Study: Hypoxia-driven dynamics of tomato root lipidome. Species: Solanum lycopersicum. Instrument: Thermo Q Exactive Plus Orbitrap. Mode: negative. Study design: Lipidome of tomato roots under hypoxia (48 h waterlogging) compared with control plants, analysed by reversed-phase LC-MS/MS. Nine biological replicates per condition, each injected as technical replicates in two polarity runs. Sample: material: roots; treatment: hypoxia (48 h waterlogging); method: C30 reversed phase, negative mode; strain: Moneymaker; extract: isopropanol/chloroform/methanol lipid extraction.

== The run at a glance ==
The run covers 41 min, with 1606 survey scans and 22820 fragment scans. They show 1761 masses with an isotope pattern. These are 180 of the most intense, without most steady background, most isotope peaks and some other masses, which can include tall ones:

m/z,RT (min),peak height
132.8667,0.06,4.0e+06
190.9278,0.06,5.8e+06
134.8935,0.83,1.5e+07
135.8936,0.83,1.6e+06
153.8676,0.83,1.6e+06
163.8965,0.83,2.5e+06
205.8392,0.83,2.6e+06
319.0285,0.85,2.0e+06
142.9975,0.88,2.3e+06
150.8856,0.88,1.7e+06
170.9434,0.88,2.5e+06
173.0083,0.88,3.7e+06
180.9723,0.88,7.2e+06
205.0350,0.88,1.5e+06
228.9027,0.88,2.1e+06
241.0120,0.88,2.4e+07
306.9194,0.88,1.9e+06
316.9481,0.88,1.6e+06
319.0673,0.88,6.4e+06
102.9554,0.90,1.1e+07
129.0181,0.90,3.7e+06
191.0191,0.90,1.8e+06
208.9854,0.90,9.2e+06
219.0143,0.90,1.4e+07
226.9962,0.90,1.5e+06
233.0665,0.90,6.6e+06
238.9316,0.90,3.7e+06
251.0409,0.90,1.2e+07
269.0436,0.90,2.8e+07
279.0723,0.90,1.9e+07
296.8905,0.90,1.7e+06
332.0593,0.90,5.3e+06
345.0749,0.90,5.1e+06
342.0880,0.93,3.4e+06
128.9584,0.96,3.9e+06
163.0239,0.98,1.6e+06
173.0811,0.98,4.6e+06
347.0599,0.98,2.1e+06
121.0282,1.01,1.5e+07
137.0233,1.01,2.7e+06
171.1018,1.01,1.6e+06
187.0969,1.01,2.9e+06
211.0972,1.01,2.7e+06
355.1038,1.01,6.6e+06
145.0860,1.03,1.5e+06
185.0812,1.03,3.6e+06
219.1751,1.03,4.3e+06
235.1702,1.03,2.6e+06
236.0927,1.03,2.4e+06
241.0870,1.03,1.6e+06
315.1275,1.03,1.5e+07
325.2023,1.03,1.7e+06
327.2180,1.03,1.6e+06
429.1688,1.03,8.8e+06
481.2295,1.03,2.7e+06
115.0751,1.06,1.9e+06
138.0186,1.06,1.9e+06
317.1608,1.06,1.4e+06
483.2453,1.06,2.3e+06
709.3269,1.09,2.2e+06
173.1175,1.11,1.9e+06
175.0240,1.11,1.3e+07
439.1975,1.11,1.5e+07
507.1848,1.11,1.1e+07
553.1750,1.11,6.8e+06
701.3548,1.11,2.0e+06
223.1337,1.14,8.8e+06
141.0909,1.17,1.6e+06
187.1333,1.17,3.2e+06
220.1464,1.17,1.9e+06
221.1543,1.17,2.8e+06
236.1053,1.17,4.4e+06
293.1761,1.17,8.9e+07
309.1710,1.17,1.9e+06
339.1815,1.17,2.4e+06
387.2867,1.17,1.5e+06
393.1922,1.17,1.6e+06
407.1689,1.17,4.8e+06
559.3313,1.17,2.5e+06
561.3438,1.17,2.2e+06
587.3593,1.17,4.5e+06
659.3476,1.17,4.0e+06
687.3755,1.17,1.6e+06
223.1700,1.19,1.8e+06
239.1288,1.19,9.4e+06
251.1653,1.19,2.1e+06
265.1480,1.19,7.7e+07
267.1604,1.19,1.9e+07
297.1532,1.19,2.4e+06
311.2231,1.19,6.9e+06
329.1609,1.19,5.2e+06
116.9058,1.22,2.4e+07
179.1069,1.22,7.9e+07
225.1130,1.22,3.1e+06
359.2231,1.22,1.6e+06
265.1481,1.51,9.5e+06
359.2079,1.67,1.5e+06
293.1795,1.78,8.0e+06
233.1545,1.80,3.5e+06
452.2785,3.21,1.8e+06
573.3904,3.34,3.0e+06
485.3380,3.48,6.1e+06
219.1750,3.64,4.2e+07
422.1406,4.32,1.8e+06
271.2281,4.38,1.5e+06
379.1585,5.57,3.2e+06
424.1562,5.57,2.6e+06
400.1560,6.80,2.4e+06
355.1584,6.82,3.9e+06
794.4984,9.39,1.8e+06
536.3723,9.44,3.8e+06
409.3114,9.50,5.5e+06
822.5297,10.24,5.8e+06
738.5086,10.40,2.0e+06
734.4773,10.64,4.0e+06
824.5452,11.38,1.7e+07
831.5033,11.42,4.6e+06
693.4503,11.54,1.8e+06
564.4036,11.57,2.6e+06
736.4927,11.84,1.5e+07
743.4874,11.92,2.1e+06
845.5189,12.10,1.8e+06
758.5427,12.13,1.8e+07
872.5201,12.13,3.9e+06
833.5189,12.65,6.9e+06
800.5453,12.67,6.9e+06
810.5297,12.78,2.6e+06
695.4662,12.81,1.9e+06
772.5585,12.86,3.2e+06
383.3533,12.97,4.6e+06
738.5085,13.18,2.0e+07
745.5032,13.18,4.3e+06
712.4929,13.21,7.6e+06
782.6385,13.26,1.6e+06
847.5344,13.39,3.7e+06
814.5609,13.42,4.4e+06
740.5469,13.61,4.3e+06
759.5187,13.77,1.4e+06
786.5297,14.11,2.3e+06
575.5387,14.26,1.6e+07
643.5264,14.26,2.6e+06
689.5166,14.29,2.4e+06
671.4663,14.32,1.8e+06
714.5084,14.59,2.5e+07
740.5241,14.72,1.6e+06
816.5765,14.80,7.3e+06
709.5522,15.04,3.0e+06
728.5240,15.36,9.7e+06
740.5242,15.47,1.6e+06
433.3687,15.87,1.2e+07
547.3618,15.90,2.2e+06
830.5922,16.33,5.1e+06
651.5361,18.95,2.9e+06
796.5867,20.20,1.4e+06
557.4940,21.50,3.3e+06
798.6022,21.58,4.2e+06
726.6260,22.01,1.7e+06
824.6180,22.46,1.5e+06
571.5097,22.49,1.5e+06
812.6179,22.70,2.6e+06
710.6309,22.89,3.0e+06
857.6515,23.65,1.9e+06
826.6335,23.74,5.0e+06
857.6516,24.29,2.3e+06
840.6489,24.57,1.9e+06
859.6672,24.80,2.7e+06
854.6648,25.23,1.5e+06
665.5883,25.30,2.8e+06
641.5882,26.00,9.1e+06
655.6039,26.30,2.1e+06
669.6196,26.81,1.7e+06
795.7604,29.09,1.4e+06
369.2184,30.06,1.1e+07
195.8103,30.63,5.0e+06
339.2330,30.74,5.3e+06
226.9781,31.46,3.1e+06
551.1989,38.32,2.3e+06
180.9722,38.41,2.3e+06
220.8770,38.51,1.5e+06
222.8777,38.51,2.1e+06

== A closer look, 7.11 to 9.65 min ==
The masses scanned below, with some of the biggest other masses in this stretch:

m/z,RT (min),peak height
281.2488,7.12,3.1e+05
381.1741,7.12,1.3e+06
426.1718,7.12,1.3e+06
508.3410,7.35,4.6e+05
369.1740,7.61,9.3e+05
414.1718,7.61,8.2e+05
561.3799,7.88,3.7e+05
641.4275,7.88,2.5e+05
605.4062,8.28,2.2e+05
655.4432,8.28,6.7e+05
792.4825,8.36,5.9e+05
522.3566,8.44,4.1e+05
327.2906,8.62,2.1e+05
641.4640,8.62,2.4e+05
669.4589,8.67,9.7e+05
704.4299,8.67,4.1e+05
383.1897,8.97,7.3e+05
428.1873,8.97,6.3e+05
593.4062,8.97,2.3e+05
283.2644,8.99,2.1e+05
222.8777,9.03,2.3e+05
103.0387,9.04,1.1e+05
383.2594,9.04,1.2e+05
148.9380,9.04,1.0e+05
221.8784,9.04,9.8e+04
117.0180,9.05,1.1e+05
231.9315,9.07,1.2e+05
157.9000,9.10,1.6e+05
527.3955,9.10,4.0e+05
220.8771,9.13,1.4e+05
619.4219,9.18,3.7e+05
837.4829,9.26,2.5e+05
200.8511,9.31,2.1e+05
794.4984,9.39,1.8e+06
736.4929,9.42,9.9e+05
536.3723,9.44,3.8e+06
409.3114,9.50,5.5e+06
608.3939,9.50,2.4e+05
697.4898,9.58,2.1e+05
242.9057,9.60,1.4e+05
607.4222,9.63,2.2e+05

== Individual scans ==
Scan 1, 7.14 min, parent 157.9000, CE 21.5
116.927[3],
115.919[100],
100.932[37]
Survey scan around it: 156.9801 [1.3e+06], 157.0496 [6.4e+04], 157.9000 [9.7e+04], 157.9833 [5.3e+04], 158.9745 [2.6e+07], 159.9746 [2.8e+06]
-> Reads as inorganic or metal-containing ion. (p = 0.80)

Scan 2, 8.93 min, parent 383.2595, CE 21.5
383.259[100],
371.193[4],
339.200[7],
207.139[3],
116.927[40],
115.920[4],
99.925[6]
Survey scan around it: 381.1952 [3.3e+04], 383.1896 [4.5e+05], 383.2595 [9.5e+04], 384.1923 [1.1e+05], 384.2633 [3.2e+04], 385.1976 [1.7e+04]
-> Tentative composition C25H35O3-. This scan alone may not settle the call. The spectrum may be mixed.

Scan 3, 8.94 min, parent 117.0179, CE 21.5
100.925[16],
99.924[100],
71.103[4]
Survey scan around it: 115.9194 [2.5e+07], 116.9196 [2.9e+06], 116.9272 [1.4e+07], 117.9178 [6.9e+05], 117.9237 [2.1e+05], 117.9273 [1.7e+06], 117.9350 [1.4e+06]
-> Reads as inorganic or metal-containing ion. This scan alone may not settle the call. (p = 0.78) The spectrum may be mixed.

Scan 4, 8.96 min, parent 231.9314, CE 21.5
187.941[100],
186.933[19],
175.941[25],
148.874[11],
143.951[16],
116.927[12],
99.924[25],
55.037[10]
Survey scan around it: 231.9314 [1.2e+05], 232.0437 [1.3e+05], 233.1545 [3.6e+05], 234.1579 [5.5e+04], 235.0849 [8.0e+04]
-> Reads as inorganic or metal-containing ion. (p = 0.80) The spectrum may be mixed.

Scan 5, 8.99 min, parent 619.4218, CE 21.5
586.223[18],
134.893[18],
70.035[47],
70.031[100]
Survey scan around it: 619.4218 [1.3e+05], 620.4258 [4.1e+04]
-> Tentative composition C36H59O8-. Much of the strong signal is not assigned to this ion.

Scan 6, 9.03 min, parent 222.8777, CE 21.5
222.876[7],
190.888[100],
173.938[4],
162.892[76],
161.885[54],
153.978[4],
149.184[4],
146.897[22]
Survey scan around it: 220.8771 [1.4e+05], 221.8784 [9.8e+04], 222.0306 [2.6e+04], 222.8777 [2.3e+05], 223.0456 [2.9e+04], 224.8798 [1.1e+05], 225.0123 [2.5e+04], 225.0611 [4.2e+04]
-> Reads as inorganic or metal-containing ion. (p = 0.80)

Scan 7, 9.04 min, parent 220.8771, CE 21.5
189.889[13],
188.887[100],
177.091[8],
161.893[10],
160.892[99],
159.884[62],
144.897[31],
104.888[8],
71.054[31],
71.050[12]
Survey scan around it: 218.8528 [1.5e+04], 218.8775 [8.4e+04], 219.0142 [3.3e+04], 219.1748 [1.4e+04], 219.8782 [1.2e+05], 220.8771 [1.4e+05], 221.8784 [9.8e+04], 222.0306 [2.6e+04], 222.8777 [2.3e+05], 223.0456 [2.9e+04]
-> Reads as inorganic or metal-containing ion. (p = 0.80)

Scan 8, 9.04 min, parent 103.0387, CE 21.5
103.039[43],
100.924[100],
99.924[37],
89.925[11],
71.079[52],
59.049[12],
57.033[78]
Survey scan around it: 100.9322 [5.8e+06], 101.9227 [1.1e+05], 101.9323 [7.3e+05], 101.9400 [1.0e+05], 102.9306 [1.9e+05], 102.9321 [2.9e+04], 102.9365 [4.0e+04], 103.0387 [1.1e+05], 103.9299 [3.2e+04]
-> Neutral losses: CH2O2 to 57.033. The spectrum may be mixed.

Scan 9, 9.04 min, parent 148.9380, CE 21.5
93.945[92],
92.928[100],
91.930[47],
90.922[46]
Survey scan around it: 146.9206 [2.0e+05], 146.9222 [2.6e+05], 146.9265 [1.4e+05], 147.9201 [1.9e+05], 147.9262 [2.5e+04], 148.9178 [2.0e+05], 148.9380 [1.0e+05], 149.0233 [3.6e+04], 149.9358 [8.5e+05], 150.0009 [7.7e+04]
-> Reads as inorganic or metal-containing ion. (p = 0.80) The spectrum may be mixed.

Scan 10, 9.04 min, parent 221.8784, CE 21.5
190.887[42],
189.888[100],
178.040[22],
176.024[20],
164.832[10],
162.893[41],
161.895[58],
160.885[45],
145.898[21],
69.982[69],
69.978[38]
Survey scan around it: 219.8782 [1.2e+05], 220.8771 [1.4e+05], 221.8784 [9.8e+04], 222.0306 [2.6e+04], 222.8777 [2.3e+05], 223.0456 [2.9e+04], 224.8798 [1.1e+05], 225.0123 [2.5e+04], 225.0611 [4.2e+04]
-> Reads as inorganic or metal-containing ion. (p = 0.80)

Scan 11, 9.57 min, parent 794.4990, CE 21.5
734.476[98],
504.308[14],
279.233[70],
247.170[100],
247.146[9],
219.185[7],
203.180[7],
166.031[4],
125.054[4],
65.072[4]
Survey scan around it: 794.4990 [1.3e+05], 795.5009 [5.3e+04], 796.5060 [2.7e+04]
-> Level 3: PC 16:4_18:2 | C42H72NO8P | [M+HCOO]-.
Peaks: 734.476 = C41H69NO8P- (C2H4O2 lost) | 279.233 = C18H31O2- | 247.170 = C16H23O2- | 203.180 = C15H23-

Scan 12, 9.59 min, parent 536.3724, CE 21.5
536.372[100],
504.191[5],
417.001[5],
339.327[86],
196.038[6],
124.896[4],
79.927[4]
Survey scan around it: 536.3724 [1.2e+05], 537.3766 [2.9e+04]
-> lysophosphatidylethanolamine; LPE 22:0; C27H56NO7P; [M-H]-.
Peaks: 536.372 = C27H55NO7P- (precursor) | 339.327 = C22H43O2- | 196.038 = C5H11NO5P-

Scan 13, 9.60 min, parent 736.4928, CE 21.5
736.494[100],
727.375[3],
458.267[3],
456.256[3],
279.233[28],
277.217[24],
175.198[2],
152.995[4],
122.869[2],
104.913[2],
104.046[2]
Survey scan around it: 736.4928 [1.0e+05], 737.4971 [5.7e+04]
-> C41H71NO8P-; most likely C41H72NO8P as [M-H]-. No structure assigned. (p = 0.97). Class: Glycerophospholipids.
Peaks: 736.494 = C41H71NO8P- (precursor) | 458.267 = C23H41NO6P- | 279.233 = C18H31O2- | 277.217 = C18H29O2-

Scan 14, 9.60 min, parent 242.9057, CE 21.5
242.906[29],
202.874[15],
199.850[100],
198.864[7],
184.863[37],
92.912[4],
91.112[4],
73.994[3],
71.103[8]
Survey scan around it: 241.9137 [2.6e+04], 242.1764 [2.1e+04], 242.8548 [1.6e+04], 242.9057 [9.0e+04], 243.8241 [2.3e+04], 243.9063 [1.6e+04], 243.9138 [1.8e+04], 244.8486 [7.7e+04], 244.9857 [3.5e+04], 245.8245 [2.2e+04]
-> Reads as inorganic or metal-containing ion. (p = 0.80)

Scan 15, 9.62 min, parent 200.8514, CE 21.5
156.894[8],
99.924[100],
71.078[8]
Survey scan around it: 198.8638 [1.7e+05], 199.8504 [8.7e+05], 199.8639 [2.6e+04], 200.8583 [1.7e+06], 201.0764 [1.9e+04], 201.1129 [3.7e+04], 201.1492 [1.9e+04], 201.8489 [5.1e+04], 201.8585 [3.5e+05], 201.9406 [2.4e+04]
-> Reads as inorganic or metal-containing ion. This scan alone may not settle the call. (p = 0.78) The spectrum may be mixed.

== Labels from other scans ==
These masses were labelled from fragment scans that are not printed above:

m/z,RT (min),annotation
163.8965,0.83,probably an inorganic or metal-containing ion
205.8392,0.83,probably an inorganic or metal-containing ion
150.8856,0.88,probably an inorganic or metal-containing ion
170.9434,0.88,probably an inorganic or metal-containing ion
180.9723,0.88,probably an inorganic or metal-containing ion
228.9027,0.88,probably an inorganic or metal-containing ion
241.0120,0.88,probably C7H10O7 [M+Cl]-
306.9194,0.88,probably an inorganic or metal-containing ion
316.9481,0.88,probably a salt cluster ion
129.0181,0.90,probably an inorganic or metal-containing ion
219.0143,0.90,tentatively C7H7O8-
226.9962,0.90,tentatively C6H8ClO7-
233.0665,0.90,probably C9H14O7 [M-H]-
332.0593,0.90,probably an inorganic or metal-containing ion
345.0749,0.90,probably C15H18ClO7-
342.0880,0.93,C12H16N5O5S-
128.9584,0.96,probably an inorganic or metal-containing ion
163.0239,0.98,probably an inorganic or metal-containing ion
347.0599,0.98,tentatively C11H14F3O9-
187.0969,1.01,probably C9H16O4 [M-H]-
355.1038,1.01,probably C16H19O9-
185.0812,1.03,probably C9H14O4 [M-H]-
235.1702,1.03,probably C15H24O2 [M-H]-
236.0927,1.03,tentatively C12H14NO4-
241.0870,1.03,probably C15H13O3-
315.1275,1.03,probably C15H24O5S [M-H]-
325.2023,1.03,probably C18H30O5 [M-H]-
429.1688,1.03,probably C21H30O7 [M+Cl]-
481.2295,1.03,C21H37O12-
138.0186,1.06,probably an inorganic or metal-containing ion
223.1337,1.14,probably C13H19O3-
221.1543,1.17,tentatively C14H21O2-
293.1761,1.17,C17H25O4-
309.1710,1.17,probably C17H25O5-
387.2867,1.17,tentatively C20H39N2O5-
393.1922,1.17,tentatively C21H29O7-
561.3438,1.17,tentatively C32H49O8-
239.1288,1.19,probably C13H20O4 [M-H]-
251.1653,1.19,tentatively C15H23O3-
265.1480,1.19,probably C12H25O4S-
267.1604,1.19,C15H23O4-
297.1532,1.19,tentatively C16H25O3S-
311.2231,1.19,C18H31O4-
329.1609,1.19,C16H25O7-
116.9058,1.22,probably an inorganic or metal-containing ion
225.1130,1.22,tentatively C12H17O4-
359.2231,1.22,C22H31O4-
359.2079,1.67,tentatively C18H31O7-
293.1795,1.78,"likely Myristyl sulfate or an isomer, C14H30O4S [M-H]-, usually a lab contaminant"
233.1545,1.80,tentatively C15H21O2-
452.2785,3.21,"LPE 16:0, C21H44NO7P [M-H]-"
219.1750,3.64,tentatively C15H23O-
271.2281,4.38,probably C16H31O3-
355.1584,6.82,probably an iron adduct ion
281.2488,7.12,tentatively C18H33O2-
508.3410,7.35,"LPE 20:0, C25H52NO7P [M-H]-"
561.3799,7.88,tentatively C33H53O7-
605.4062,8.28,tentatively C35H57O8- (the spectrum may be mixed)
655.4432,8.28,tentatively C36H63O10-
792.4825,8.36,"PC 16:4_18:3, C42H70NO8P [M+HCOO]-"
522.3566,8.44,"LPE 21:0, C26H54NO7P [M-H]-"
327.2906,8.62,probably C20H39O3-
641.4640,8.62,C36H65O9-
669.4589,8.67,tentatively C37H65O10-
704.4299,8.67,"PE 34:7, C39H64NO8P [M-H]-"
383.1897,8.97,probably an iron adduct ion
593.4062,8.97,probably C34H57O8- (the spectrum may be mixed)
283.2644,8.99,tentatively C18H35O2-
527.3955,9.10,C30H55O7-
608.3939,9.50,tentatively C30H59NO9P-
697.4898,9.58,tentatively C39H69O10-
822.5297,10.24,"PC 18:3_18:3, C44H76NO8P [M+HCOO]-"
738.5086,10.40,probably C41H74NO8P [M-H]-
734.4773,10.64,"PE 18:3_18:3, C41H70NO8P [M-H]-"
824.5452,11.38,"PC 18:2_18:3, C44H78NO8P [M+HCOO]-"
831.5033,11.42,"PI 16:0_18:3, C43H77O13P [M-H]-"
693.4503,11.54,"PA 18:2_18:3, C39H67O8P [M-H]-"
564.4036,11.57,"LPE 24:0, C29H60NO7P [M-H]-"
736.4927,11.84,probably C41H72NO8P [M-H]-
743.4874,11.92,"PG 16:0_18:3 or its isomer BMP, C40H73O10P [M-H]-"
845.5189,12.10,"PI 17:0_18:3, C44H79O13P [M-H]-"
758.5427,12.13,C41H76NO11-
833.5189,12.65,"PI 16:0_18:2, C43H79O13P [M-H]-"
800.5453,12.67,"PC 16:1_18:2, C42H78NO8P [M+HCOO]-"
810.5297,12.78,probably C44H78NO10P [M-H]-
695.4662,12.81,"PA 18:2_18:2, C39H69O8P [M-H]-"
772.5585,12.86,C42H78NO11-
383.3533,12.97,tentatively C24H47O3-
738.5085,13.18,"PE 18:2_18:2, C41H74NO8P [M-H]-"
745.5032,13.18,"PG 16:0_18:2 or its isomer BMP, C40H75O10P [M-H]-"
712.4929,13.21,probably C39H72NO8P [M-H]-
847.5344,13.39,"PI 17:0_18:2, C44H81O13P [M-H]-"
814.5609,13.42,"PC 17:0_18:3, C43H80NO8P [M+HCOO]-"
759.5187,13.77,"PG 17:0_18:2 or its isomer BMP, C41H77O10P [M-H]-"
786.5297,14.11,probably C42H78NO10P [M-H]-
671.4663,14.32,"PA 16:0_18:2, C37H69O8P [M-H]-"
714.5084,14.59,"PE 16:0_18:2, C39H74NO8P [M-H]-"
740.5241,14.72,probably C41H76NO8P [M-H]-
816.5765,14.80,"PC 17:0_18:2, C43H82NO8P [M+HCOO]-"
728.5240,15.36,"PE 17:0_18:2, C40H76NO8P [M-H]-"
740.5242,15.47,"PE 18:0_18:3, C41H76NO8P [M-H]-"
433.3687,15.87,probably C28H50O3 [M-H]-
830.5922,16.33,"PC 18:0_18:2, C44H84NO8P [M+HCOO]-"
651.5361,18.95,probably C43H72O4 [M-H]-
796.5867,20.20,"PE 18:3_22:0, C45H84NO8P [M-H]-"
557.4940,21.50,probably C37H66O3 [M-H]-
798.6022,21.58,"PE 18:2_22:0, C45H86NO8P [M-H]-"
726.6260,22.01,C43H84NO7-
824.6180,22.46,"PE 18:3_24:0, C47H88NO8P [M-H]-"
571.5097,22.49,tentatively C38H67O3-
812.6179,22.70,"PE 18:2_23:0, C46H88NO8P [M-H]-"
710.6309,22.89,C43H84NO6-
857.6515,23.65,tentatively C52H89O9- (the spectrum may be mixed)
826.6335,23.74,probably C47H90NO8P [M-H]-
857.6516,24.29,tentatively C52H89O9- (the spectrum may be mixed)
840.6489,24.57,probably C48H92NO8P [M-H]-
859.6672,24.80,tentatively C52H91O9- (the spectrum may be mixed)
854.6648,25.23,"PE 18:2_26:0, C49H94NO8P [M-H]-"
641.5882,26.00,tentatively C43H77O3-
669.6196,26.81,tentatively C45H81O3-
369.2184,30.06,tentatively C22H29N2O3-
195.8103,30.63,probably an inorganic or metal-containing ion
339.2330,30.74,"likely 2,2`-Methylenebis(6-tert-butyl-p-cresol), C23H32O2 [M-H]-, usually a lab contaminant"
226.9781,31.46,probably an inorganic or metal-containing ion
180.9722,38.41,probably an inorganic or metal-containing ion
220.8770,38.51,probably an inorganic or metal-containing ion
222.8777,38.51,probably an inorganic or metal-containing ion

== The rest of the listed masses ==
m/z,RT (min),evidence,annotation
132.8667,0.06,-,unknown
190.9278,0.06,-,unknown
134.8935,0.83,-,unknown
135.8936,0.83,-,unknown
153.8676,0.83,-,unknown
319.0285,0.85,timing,probably [M+CF3COO]- of the molecule that gives 241.0120 (C7H10O7)
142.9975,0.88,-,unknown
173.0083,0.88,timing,probably [M-H-H2O]- of the molecule that gives 226.9962 (tentatively C6H8O7)
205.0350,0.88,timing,probably [M-H]- of the molecule that gives 241.0120 (C7H10O7)
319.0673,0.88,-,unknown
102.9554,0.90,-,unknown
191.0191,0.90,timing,probably [M-H]- of the molecule that gives 226.9962 (tentatively C6H8O7)
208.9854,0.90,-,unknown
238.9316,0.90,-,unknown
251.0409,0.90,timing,probably [M+HCOO]- of the molecule that gives 241.0120 (C7H10O7)
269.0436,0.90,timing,probably [M+Cl]- of the molecule that gives 233.0665 (C9H14O7)
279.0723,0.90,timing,probably [M+HCOO]- of the molecule that gives 233.0665 (C9H14O7)
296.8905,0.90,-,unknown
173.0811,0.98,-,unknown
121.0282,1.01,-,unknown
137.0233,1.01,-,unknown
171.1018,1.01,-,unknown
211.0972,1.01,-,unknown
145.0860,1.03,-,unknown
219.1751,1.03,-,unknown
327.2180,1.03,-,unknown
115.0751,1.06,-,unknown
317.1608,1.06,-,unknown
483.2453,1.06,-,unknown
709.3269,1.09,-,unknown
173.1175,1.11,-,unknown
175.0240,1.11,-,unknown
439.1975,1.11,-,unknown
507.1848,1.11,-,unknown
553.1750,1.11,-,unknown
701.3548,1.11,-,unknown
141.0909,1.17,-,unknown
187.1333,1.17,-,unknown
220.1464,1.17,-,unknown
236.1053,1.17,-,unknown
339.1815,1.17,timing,probably [M+HCOO]- of the molecule that gives 293.1761 (C17H26O4)
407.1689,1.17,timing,probably [M+CF3COO]- of the molecule that gives 293.1761 (C17H26O4)
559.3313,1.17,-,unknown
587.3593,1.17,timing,probably [2M-H]- of the molecule that gives 293.1761 (C17H26O4)
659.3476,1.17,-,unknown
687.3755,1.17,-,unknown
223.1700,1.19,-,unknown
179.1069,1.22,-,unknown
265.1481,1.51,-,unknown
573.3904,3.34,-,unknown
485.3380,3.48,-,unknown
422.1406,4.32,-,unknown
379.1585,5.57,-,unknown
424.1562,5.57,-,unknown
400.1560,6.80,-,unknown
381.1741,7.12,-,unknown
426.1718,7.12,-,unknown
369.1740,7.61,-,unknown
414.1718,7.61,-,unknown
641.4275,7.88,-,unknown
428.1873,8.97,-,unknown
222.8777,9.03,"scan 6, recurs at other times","probably an inorganic or metal-containing ion (perhaps background, or a peak's tail)"
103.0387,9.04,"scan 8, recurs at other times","unknown (perhaps background, or a peak's tail)"
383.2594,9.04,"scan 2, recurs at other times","tentatively C25H35O3- (the spectrum may be mixed) (perhaps background, or a peak's tail)"
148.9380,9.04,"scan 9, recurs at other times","probably an inorganic or metal-containing ion (perhaps background, or a peak's tail)"
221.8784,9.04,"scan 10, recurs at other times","probably an inorganic or metal-containing ion (perhaps background, or a peak's tail)"
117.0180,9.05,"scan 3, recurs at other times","probably an inorganic or metal-containing ion (perhaps background, or a peak's tail)"
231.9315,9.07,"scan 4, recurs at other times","probably an inorganic or metal-containing ion (perhaps background, or a peak's tail)"
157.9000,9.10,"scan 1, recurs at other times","probably an inorganic or metal-containing ion (perhaps background, or a peak's tail)"
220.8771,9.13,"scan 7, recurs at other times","probably an inorganic or metal-containing ion (perhaps background, or a peak's tail)"
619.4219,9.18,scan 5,tentatively C36H59O8- (the spectrum may be mixed)
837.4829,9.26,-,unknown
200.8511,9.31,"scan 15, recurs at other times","probably an inorganic or metal-containing ion (perhaps background, or a peak's tail)"
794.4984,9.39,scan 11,"PC 16:4_18:2, C42H72NO8P [M+HCOO]-"
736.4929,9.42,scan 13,probably C41H72NO8P [M-H]-
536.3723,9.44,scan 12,"LPE 22:0, C27H56NO7P [M-H]-"
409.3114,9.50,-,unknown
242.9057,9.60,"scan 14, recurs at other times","probably an inorganic or metal-containing ion (perhaps background, or a peak's tail)"
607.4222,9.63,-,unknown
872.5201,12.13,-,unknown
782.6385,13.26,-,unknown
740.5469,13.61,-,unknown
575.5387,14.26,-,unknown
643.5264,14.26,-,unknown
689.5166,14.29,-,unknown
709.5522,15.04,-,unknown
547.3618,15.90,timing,probably [M+CF3COO]- of the molecule that gives 433.3687 (C28H50O3)
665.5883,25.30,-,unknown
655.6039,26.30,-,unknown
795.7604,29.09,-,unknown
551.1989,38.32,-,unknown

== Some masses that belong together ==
- At 0.88 min, 4 masses probably come from one molecule, C7H10O7: 241.0120 [M+Cl]-, 205.0350 [M-H]-, 251.0409 [M+HCOO]- and 319.0285 [M+CF3COO]-.
- At 0.90 min, 3 masses probably come from one molecule, C9H14O7: 233.0665 [M-H]-, 279.0723 [M+HCOO]- and 269.0436 [M+Cl]-.
- At 0.90 min, 3 masses probably come from one molecule, C6H8O7: 226.9962 [M+Cl]-, 191.0191 [M-H]- and 173.0083 [M-H-H2O]-.
- At 1.17 min, 4 masses probably come from one molecule, C17H26O4: 293.1761 [M-H]-, 339.1815 [M+HCOO]-, 407.1689 [M+CF3COO]- and 587.3593 [2M-H]-.
- At 15.87 min, 2 masses probably come from one molecule, C28H50O3: 433.3687 [M-H]- and 547.3618 [M+CF3COO]-.